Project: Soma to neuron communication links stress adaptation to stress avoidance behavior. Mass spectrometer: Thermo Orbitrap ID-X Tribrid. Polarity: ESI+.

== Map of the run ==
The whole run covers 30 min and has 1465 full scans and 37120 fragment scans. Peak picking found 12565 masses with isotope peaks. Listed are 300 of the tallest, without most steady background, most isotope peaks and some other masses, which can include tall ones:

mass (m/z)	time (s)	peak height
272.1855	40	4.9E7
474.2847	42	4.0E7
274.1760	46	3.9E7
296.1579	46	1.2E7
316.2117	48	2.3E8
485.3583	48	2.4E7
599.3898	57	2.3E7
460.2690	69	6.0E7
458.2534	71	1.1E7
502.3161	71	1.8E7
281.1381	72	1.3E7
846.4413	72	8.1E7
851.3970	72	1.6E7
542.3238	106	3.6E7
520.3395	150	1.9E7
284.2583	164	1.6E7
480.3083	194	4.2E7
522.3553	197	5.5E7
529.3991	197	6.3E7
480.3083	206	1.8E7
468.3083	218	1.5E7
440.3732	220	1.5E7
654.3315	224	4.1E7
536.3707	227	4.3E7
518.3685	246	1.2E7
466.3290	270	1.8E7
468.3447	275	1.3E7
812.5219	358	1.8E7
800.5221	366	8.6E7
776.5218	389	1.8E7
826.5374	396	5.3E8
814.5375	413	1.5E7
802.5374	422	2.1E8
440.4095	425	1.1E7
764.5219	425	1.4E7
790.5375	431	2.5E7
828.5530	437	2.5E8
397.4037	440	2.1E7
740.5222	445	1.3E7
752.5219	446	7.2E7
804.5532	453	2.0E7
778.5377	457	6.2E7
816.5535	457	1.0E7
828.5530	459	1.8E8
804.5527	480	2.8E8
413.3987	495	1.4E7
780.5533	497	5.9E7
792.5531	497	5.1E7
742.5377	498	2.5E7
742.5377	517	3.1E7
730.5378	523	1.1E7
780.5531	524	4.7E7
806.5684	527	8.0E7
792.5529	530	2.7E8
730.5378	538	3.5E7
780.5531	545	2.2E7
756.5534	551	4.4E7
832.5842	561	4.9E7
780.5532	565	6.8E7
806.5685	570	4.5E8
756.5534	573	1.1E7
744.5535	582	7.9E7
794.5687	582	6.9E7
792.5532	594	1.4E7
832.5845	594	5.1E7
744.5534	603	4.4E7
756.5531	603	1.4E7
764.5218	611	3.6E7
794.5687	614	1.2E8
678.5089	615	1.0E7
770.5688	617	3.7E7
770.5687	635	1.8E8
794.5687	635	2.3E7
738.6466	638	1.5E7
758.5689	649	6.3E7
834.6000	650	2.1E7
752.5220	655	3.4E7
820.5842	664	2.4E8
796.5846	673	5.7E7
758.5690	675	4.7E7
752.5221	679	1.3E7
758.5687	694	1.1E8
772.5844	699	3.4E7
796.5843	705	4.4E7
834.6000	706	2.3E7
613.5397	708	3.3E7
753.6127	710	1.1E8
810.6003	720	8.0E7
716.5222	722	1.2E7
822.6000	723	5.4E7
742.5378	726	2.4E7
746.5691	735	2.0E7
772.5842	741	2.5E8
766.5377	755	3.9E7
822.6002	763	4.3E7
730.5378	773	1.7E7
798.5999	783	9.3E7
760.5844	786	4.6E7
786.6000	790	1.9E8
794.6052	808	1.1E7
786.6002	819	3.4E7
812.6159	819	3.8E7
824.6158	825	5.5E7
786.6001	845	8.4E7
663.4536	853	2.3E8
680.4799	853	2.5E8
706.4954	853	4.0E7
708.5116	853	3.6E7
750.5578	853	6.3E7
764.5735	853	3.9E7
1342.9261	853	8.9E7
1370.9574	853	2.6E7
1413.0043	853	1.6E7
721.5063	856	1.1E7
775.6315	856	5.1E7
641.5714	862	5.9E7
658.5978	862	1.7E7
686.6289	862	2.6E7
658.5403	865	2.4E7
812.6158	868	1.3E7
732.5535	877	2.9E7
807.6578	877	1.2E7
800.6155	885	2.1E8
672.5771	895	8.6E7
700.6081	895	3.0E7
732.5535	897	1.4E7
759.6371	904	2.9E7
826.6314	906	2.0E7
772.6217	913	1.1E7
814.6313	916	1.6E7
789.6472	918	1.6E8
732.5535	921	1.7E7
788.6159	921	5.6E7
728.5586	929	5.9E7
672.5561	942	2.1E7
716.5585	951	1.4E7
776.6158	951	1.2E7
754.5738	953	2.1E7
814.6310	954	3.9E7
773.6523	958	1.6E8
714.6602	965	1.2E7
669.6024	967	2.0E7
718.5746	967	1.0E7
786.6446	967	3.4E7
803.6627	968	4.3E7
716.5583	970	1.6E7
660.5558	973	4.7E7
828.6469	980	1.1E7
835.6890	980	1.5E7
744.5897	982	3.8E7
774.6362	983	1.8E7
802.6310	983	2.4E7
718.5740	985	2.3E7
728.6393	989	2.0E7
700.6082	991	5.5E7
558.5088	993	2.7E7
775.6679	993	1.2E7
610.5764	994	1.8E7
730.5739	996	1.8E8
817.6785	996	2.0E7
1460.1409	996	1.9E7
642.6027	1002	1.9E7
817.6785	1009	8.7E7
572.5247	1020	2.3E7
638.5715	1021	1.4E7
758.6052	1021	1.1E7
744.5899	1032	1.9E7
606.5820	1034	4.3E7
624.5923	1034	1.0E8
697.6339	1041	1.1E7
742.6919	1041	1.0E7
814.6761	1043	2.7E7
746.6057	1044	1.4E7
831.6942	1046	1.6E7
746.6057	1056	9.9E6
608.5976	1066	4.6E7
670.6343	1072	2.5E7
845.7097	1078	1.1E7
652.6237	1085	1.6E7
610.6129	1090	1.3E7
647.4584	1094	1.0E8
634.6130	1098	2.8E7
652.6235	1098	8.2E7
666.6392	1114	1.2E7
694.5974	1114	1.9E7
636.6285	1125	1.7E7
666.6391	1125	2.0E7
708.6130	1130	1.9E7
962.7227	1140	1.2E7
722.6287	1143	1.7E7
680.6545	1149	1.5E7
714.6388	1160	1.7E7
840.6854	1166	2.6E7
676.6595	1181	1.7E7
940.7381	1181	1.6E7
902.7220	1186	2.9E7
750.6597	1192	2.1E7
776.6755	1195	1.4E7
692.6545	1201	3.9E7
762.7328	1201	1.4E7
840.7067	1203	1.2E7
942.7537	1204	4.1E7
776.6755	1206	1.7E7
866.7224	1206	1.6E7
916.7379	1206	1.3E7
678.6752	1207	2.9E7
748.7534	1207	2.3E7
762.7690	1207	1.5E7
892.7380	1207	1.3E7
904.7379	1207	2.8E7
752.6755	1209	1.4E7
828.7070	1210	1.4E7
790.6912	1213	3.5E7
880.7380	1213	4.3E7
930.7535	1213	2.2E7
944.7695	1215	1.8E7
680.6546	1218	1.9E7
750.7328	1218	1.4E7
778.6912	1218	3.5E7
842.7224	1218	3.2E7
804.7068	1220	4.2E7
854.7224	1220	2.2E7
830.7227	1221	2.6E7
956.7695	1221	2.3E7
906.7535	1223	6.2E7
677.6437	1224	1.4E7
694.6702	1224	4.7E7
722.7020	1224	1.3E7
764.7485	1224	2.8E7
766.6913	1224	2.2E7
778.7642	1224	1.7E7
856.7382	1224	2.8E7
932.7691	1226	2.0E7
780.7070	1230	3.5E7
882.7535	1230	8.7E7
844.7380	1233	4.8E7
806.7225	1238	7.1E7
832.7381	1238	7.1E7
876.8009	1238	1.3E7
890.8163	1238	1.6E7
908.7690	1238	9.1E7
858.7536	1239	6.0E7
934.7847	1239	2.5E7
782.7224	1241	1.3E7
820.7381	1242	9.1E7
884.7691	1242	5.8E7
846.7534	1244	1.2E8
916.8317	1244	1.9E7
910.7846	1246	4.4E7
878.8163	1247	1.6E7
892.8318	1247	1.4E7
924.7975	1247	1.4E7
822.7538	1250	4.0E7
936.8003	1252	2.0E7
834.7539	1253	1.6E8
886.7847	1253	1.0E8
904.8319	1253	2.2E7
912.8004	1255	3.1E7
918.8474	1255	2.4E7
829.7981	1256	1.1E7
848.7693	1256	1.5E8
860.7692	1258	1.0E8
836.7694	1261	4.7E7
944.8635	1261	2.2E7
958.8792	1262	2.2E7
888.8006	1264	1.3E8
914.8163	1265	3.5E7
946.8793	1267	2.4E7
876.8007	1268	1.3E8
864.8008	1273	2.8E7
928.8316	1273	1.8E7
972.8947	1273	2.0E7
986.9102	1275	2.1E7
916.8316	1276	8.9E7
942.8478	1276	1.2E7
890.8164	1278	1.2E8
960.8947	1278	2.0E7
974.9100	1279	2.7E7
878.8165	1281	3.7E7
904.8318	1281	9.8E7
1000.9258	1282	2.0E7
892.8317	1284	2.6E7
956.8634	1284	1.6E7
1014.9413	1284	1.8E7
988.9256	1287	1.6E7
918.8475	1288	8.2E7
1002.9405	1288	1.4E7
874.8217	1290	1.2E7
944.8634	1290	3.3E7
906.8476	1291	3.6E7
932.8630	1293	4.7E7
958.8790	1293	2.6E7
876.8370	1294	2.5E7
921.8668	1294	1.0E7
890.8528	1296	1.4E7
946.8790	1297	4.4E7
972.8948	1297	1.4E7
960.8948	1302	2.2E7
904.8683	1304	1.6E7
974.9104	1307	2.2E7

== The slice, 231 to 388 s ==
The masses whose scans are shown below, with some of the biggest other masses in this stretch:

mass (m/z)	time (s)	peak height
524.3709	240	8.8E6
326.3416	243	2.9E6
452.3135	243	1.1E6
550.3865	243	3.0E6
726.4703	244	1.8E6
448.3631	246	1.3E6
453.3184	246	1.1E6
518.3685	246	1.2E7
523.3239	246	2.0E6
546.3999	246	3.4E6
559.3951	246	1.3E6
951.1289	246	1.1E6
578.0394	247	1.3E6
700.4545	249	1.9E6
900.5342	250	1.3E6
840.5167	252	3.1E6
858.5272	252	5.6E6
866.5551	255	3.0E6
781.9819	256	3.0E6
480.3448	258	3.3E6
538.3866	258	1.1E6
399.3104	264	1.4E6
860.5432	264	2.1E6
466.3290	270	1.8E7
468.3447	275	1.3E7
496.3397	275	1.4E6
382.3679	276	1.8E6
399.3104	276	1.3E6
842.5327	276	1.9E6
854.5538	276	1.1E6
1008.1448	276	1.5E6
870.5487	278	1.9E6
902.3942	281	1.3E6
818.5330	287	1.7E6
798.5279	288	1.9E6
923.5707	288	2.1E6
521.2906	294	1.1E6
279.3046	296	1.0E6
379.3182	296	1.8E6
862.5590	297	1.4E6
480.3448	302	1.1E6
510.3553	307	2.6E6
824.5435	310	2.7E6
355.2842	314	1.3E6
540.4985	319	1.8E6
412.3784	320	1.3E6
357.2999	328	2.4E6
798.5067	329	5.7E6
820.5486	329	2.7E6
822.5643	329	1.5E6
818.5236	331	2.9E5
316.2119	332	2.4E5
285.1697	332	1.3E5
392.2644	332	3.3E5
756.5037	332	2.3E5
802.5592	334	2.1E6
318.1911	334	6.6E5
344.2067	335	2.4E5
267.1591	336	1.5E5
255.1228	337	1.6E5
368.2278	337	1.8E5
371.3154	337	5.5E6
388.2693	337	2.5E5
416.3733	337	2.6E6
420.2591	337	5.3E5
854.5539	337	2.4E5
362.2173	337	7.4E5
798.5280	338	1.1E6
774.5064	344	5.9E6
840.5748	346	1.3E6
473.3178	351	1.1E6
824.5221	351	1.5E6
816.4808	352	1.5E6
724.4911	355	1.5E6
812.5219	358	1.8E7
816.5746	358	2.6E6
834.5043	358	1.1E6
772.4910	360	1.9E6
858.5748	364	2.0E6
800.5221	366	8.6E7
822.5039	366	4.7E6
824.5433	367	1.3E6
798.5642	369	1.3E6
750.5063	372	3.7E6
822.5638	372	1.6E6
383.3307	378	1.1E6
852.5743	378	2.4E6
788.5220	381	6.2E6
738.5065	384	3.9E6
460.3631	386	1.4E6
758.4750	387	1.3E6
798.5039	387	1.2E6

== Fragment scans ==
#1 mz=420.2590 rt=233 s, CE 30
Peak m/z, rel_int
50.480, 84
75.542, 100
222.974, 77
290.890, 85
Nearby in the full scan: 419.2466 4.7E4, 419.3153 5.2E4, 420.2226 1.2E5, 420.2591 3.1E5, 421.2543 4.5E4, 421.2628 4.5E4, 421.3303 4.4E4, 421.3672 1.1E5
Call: Ion formula probably C20H38NO8+. This scan alone may not settle the call. Some main peaks are unassigned, so the spectrum may be mixed.

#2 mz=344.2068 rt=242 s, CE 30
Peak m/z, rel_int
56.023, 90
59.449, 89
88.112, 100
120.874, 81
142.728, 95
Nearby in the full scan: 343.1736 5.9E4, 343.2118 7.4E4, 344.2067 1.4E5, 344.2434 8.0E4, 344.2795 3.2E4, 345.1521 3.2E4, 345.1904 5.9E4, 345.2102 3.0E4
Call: Ion formula probably C17H30NO6+. Another ion of the same compound would help confirm this. Some main peaks are unassigned, so the spectrum may be mixed. The spectrum may be mixed.

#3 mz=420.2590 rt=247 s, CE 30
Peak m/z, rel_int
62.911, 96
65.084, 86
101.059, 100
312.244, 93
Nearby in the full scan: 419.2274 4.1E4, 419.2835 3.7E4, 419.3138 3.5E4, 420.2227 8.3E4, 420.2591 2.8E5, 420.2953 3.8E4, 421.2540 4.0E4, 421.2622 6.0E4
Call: Ion formula probably C20H38NO8+. Some main peaks are unassigned, so the spectrum may be mixed.

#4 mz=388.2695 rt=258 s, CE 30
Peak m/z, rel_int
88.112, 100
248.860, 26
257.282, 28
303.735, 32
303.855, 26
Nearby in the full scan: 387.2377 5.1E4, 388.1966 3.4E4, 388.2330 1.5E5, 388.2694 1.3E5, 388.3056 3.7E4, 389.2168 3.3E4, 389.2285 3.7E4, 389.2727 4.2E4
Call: Ion formula probably C20H38NO6+. This scan alone may not settle the call. The spectrum may be mixed.

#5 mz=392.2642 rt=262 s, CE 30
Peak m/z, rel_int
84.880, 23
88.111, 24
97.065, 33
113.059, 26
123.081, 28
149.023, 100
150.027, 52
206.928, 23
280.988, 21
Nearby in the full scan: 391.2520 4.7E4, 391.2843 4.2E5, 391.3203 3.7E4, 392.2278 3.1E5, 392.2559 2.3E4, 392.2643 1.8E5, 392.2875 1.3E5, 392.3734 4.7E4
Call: Ion formula probably C19H38NO7+. Another ion of the same compound would help confirm this. (p = 0.79) The spectrum may be mixed.
Assigned peaks:
- 88.111 C5H14N+
- 97.065 C6H9O+
- 113.059 C6H9O2+
- 123.081 C8H11O+
- 149.023 C8H5O3+

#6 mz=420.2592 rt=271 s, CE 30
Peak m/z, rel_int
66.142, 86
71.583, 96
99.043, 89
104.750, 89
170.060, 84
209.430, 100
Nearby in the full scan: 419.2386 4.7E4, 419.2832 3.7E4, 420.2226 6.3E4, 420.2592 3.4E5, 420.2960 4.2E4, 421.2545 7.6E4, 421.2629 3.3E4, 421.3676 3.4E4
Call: Ion formula probably C20H38NO8+. This scan alone may not settle the call. Some main peaks are unassigned, so the spectrum may be mixed.

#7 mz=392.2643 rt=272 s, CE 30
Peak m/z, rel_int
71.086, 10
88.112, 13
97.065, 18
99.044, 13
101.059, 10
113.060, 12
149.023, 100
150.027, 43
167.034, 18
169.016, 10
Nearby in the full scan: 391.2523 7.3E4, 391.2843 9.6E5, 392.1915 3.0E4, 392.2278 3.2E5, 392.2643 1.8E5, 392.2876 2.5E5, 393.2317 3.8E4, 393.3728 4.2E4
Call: Ion formula probably C19H38NO7+. Another ion of the same compound would help confirm this. (p = 0.76) The spectrum may be mixed.
Assigned peaks:
- 71.086 C5H11+
- 88.112 C5H14N+
- 97.065 C6H9O+
- 99.044 C5H7O2+
- 101.059 C5H9O2+
- 113.060 C6H9O2+
- 149.023 C8H5O3+
- 167.034 C8H7O4+

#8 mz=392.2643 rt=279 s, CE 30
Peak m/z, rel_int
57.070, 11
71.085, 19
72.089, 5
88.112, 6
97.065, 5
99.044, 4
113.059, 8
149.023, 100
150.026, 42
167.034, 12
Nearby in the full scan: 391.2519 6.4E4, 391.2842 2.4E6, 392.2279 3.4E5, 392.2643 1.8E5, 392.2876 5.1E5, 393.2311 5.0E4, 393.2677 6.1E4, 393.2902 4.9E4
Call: Ion formula probably C19H38NO7+. Another ion of the same compound would help confirm this. (p = 0.63) The spectrum may be mixed.
Assigned peaks:
- 57.070 C4H9+
- 71.085 C5H11+
- 88.112 C5H14N+
- 97.065 C6H9O+
- 99.044 C5H7O2+
- 113.059 C6H9O2+
- 149.023 C8H5O3+
- 167.034 C8H7O4+

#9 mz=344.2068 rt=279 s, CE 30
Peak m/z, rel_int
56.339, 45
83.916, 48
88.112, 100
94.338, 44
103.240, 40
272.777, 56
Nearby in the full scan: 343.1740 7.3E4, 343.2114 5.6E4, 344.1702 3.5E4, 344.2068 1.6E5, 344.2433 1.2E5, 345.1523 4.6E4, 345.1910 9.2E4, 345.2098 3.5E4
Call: Ion formula probably C17H30NO6+. This scan alone may not settle the call. Some main peaks are unassigned, so the spectrum may be mixed. The spectrum may be mixed.

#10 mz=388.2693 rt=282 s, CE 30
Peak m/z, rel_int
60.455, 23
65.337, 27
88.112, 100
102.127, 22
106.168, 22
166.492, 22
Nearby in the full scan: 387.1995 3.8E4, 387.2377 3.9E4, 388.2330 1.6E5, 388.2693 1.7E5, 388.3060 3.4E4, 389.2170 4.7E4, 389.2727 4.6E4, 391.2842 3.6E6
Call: Ion formula probably C20H38NO6+. Another ion of the same compound would help confirm this. (p = 0.79) The spectrum may be mixed.
Assigned peaks:
- 88.112 C5H14N+
- 102.127 C6H16N+

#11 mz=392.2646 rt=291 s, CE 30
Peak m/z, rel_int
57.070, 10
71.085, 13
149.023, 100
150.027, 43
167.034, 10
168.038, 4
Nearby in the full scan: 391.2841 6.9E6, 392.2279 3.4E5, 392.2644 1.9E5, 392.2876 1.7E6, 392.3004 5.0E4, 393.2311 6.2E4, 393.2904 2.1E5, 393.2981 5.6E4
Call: Ion formula probably C19H38NO7+. Another ion of the same compound would help confirm this. (p = 0.57) The spectrum may be mixed.
Assigned peaks:
- 57.070 C4H9+
- 71.085 C5H11+
- 149.023 C8H5O3+
- 167.034 C8H7O4+

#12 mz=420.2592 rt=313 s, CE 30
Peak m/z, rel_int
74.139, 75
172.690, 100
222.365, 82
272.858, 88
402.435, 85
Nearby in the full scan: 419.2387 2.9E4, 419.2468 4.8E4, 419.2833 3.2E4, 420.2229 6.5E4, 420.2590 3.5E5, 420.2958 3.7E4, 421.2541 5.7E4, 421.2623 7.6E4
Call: Ion formula probably C20H38NO8+. This scan alone may not settle the call. Some main peaks are unassigned, so the spectrum may be mixed.

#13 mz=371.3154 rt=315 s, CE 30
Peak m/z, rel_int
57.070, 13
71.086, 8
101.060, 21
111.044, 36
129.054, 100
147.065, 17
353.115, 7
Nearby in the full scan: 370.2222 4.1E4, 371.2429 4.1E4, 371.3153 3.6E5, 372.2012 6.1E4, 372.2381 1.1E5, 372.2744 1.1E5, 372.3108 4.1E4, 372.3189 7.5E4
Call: [M+H]+, C22H42O4, CCCCC(CC)COC(=O)CCCCC(=O)OCC(CC)CCCC, Di(2-ethylhexyl) adipate [level 2] A positional isomer or stereoisomer could give the same spectrum.
Assigned peaks:
- 57.070 C4H9+ (piece *CCCC)
- 71.086 C5H11+
- 101.060 C5H9O2+
- 111.044 C6H7O2+
- 129.054 C6H9O3+
- 147.065 C6H11O4+

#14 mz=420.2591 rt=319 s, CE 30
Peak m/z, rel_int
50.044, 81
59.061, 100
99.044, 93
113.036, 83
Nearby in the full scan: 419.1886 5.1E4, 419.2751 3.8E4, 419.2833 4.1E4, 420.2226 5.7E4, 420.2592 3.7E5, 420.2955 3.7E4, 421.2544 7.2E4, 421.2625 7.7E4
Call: Ion formula probably C20H38NO8+. This scan alone may not settle the call. Some main peaks are unassigned, so the spectrum may be mixed.

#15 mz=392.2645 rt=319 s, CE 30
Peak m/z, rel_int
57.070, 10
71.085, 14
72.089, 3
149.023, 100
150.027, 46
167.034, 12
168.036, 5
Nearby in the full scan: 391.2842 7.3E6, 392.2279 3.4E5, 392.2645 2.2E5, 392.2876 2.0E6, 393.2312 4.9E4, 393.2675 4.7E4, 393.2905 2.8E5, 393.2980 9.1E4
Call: Ion formula probably C19H38NO7+. Another ion of the same compound would help confirm this. (p = 0.59) The spectrum may be mixed.
Assigned peaks:
- 57.070 C4H9+
- 71.085 C5H11+
- 149.023 C8H5O3+
- 167.034 C8H7O4+

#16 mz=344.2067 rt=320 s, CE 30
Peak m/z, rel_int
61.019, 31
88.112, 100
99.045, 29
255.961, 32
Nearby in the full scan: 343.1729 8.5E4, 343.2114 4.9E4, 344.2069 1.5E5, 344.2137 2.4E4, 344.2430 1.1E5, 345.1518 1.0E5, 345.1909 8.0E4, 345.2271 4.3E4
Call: Ion formula probably C17H30NO6+. Another ion of the same compound would help confirm this. (p = 0.89) The spectrum may be mixed.
Assigned peaks:
- 88.112 C5H14N+
- 99.045 C5H7O2+

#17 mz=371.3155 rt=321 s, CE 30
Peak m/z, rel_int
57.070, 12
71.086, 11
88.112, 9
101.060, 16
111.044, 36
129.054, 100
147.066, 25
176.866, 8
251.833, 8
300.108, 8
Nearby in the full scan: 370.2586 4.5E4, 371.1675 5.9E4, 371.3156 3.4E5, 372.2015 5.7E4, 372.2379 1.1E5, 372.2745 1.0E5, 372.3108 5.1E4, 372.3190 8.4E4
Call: [M+H]+ of C22H42O4, probably Di(2-ethylhexyl) adipate, CCCCC(CC)COC(=O)CCCCC(=O)OCC(CC)CCCC. (p = 0.87). Class: Fatty Acyls.
Ranked candidates for C22H42O4 [M+H]+:
- Di(2-ethylhexyl) adipate, CCCCC(CC)COC(=O)CCCCC(=O)OCC(CC)CCCC, p=87%
- something else, p=13%
Assigned peaks:
- 57.070 C4H9+ (piece *CCCC)
- 71.086 C5H11+
- 101.060 C5H9O2+
- 111.044 C6H7O2+
- 129.054 C6H9O3+
- 147.066 C6H11O4+

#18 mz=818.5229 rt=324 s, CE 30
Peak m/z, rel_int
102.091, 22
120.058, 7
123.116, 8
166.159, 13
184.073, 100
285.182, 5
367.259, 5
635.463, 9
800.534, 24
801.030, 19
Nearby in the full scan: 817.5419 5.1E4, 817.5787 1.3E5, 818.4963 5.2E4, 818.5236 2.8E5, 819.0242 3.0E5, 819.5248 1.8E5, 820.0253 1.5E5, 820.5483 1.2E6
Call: Fragments with one fitting formula: 166.159 C11H20N+, 123.116 C9H15+, 102.091 C5H12NO+. The spectrum may be mixed.

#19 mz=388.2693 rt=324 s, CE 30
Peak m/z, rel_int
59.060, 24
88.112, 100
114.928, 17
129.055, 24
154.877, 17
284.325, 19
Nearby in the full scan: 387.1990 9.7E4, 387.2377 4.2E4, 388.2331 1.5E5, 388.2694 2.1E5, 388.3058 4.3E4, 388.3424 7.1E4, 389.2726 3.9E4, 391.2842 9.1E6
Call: Composition C20H38NO6+; not identified further. This scan alone may not settle the call. (p = 0.91) The spectrum may be mixed.
Assigned peaks:
- 88.112 C5H14N+
- 129.055 C6H9O3+

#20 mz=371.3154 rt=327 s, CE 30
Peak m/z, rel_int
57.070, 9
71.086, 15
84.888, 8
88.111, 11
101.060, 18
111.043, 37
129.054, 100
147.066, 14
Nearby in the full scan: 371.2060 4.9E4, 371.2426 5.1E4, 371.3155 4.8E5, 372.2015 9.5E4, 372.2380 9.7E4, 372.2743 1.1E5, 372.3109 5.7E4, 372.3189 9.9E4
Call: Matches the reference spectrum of Di(2-ethylhexyl) adipate. Formula C22H42O4, ion [M+H]+, structure CCCCC(CC)COC(=O)CCCCC(=O)OCC(CC)CCCC.
Assigned peaks:
- 57.070 C4H9+ (piece *CCCC)
- 71.086 C5H11+
- 101.060 C5H9O2+
- 111.043 C6H7O2+
- 129.054 C6H9O3+
- 147.066 C6H11O4+

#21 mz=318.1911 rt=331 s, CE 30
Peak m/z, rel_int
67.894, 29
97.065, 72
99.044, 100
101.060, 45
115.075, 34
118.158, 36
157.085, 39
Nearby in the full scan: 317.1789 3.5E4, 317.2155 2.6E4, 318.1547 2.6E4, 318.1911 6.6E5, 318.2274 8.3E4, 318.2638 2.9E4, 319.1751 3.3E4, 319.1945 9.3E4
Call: Ion formula probably C15H28NO6+. (p = 0.87).
Assigned peaks:
- 97.065 C6H9O+
- 99.044 C5H7O2+
- 101.060 C5H9O2+
- 115.075 C6H11O2+
- 157.085 C8H13O3+

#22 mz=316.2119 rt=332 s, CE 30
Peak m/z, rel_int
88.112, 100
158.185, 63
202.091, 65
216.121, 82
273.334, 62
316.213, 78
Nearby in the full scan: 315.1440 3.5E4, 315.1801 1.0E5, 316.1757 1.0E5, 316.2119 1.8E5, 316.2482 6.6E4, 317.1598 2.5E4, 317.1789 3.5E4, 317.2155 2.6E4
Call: Ion formula probably C16H30NO5+. This scan alone may not settle the call. The spectrum may be mixed.

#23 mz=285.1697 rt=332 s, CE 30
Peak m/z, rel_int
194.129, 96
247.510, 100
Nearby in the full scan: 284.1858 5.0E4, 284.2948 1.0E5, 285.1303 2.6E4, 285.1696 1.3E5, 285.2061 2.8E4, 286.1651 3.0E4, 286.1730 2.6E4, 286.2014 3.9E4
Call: Composition C15H25O5+; not identified further. Another ion of the same compound would help confirm this.

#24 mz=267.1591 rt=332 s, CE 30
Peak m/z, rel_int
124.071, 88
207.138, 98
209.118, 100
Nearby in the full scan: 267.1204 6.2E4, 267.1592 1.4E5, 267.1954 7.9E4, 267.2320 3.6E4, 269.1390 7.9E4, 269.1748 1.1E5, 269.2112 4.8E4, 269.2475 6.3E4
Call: Composition C15H23O4+; not identified further. (p = 1.00).
Assigned peaks:
- 207.138 C13H19O2+ (C2H4O2 lost)
- 209.118 C12H17O3+ (C3H6O lost)

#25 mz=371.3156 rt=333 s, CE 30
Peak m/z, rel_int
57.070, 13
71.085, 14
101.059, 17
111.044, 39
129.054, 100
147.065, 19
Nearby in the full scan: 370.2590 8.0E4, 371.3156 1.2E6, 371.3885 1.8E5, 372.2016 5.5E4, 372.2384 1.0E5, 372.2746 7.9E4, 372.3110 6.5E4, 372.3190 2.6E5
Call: [M+H]+, C22H42O4, CCCCC(CC)COC(=O)CCCCC(=O)OCC(CC)CCCC, Di(2-ethylhexyl) adipate [level 2].
Assigned peaks:
- 57.070 C4H9+ (piece *CCCC)
- 71.085 C5H11+
- 101.059 C5H9O2+
- 111.044 C6H7O2+
- 129.054 C6H9O3+
- 147.065 C6H11O4+

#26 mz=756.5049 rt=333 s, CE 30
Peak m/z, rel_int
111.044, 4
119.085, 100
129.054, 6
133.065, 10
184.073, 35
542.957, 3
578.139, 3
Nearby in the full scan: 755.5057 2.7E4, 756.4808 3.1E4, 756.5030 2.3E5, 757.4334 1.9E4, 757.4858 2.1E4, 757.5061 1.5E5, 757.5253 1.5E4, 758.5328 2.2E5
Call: Fragments with one fitting formula: 129.054 C6H9O3+, 119.085 C9H11+.

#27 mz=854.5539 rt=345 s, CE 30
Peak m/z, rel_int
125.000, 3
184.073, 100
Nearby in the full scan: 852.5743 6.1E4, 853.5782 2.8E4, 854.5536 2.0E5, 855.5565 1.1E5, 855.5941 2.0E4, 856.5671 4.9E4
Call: Ion formula probably C46H81NO11P+. (p = 0.72).
Assigned peaks:
- 184.073 C5H15NO4P+

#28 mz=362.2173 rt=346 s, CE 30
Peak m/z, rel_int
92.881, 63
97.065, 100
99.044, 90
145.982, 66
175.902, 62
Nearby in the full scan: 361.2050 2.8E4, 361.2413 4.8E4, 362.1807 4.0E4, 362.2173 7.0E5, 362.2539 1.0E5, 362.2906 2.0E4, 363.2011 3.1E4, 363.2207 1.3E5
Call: Ion formula probably C17H32NO7+. Some main peaks are unassigned, so the spectrum may be mixed.

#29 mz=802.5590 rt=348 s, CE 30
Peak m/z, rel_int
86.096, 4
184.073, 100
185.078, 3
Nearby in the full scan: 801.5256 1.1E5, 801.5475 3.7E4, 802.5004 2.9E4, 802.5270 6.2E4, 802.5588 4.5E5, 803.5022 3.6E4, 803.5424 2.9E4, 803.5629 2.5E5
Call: Ion formula probably C43H81NO10P+.
Assigned peaks:
- 86.096 C5H12N+
- 184.073 C5H15NO4P+

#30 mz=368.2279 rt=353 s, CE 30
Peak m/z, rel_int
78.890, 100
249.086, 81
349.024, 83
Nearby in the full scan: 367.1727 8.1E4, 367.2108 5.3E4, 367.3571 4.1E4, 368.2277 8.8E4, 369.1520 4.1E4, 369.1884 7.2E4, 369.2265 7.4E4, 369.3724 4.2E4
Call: Ion formula probably C16H34NO8+. Another ion of the same compound would help confirm this. Some main peaks are unassigned, so the spectrum may be mixed. The spectrum may be mixed.

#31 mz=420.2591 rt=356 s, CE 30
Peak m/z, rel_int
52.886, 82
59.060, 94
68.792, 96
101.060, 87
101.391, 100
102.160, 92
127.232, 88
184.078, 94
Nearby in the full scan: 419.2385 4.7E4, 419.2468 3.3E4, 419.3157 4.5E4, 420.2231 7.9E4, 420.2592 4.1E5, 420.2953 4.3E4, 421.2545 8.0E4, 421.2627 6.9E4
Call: Ion formula probably C20H38NO8+. This scan alone may not settle the call. Some main peaks are unassigned, so the spectrum may be mixed.

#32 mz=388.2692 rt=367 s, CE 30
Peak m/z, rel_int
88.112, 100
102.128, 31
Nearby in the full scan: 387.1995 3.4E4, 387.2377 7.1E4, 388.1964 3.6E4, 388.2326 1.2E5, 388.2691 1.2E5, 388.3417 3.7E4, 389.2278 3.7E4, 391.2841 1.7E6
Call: Ion formula probably C20H38NO6+. This scan alone may not settle the call. (p = 0.77) The spectrum may be mixed.
Assigned peaks:
- 88.112 C5H14N+
- 102.128 C6H16N+

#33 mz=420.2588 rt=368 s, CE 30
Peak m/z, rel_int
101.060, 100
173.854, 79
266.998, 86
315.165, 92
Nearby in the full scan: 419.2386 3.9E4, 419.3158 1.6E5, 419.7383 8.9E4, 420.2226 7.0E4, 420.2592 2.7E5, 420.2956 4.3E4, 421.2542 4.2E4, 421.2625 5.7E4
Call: Ion formula probably C20H38NO8+.

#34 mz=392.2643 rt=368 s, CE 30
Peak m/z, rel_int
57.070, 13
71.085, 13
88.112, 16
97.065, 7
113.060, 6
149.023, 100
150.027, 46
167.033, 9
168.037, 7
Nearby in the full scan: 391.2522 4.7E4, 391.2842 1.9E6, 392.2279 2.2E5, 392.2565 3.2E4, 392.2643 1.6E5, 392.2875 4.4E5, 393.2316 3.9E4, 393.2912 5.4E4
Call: Ion formula probably C19H38NO7+. Another ion of the same compound would help confirm this. (p = 0.75) The spectrum may be mixed.
Assigned peaks:
- 57.070 C4H9+
- 71.085 C5H11+
- 88.112 C5H14N+
- 97.065 C6H9O+
- 113.060 C6H9O2+
- 149.023 C8H5O3+
- 167.033 C8H7O4+

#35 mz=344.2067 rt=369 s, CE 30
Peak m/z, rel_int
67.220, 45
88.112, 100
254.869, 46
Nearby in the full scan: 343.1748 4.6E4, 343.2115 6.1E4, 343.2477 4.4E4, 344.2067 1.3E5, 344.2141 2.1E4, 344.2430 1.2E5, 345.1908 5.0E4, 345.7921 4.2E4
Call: Ion formula probably C17H30NO6+. Another ion of the same compound would help confirm this. (p = 0.85) The spectrum may be mixed.
Assigned peaks:
- 88.112 C5H14N+

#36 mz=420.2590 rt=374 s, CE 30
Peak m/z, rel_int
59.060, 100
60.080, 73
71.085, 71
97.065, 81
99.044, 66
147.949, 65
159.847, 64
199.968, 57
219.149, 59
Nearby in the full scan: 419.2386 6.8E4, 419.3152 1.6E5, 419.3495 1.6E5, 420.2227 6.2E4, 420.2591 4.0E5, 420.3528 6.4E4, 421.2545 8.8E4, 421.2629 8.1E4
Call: Ion formula probably C20H38NO8+. This scan alone may not settle the call.

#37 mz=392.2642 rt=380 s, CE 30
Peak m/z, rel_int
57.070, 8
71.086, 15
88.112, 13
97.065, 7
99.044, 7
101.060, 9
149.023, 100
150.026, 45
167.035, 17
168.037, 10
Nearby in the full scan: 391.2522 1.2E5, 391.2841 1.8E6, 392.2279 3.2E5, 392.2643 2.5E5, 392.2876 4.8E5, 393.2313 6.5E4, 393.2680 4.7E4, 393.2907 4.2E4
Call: Ion formula probably C19H38NO7+. Another ion of the same compound would help confirm this. (p = 0.73) The spectrum may be mixed.
Assigned peaks:
- 57.070 C4H9+
- 71.086 C5H11+
- 88.112 C5H14N+
- 97.065 C6H9O+
- 99.044 C5H7O2+
- 101.060 C5H9O2+
- 149.023 C8H5O3+

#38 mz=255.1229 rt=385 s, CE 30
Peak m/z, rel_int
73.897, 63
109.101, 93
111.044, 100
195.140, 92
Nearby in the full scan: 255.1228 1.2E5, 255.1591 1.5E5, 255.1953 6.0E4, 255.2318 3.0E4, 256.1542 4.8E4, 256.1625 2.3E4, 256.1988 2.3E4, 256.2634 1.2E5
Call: Ion formula probably C13H19O5+. This scan alone may not settle the call. (p = 0.77) The spectrum may be mixed.
Assigned peaks:
- 109.101 C8H13+
- 111.044 C6H7O2+

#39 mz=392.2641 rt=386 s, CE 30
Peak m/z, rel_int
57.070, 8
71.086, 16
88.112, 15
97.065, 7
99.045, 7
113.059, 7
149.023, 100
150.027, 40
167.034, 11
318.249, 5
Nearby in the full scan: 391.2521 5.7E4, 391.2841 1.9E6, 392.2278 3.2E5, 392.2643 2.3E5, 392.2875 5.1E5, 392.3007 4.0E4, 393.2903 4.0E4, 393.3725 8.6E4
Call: Ion formula probably C19H38NO7+. Another ion of the same compound would help confirm this. (p = 0.73) The spectrum may be mixed.
Assigned peaks:
- 57.070 C4H9+
- 71.086 C5H11+
- 88.112 C5H14N+
- 97.065 C6H9O+
- 99.045 C5H7O2+
- 113.059 C6H9O2+
- 149.023 C8H5O3+
- 167.034 C8H7O4+

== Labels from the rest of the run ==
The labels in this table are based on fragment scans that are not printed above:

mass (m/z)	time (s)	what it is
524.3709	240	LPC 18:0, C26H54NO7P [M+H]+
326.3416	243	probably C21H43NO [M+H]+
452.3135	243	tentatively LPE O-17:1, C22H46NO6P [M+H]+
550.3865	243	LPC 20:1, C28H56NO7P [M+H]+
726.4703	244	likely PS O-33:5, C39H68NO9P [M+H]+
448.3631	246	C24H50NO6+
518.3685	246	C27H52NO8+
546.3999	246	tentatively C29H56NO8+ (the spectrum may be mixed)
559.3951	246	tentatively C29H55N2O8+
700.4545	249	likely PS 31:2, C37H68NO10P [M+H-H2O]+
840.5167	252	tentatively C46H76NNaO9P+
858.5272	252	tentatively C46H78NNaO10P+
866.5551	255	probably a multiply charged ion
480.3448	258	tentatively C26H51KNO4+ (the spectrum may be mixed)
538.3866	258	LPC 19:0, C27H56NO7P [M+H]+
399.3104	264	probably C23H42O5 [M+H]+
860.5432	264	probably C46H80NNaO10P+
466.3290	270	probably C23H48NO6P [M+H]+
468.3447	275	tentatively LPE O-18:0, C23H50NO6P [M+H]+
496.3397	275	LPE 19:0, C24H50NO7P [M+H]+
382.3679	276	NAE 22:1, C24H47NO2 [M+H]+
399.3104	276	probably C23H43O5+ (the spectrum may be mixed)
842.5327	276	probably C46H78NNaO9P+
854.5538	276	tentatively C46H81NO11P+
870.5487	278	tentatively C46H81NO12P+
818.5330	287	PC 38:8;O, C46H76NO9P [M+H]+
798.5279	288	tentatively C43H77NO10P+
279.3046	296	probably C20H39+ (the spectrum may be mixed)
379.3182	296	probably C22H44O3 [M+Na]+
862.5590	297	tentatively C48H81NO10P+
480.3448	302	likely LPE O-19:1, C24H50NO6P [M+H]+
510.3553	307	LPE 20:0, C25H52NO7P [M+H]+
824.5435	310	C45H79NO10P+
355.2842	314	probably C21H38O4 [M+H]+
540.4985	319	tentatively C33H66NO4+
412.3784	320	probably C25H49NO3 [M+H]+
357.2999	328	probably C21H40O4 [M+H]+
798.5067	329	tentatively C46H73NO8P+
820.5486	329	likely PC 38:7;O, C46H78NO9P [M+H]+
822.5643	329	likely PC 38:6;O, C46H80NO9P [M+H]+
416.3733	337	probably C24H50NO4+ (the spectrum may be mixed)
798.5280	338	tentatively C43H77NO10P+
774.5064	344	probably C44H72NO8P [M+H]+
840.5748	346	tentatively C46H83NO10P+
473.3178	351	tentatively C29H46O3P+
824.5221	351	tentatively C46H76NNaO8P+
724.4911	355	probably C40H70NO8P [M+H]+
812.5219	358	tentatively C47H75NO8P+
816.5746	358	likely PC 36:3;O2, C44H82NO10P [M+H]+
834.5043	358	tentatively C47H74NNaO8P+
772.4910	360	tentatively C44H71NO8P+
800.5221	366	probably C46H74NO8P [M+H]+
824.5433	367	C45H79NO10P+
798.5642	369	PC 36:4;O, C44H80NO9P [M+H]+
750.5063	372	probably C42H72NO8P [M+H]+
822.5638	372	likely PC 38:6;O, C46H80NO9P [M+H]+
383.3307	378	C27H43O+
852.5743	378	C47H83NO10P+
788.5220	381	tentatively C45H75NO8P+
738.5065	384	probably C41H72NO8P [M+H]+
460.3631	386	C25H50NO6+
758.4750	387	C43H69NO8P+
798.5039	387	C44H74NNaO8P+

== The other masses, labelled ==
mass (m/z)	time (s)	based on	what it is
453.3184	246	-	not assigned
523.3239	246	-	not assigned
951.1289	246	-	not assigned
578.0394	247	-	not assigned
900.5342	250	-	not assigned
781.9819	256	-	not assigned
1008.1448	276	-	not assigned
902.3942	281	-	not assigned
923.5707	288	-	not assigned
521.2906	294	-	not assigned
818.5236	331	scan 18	not assigned
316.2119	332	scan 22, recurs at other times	tentatively C16H30NO5+ (the spectrum may be mixed) (perhaps background, or a peak's tail)
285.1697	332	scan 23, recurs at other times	probably C15H25O5+ (perhaps background, or a peak's tail)
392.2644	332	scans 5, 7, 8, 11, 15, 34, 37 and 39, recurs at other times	tentatively C19H38NO7+ (the spectrum may be mixed) (perhaps background, or a peak's tail)
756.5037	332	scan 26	not assigned
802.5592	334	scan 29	tentatively C43H81NO10P+
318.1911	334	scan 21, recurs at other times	tentatively C15H28NO6+ (perhaps background, or a peak's tail)
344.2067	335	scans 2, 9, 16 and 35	tentatively C17H30NO6+ (the spectrum may be mixed)
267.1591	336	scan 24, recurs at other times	C15H23O4+ (perhaps background, or a peak's tail)
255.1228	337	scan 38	tentatively C13H19O5+ (the spectrum may be mixed)
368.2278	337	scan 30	tentatively C16H34NO8+ (the spectrum may be mixed)
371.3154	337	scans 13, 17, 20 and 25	putatively Di(2-ethylhexyl) adipate, C22H42O4 [M+H]+, usually a lab contaminant
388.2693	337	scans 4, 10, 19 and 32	tentatively C20H38NO6+ (the spectrum may be mixed)
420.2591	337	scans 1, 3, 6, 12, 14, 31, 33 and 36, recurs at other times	tentatively C20H38NO8+ (the spectrum may be mixed) (perhaps background, or a peak's tail)
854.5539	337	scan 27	tentatively C46H81NO11P+
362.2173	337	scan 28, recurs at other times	tentatively C17H32NO7+ (the spectrum may be mixed) (perhaps background, or a peak's tail)
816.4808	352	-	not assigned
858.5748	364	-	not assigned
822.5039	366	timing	probably [M+Na]+ of the molecule that gives 800.5221 (C46H74NO8P)

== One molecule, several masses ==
- At 366 s, 2 masses probably come from one molecule, C46H74NO8P: 800.5221 [M+H]+ and 822.5039 [M+Na]+.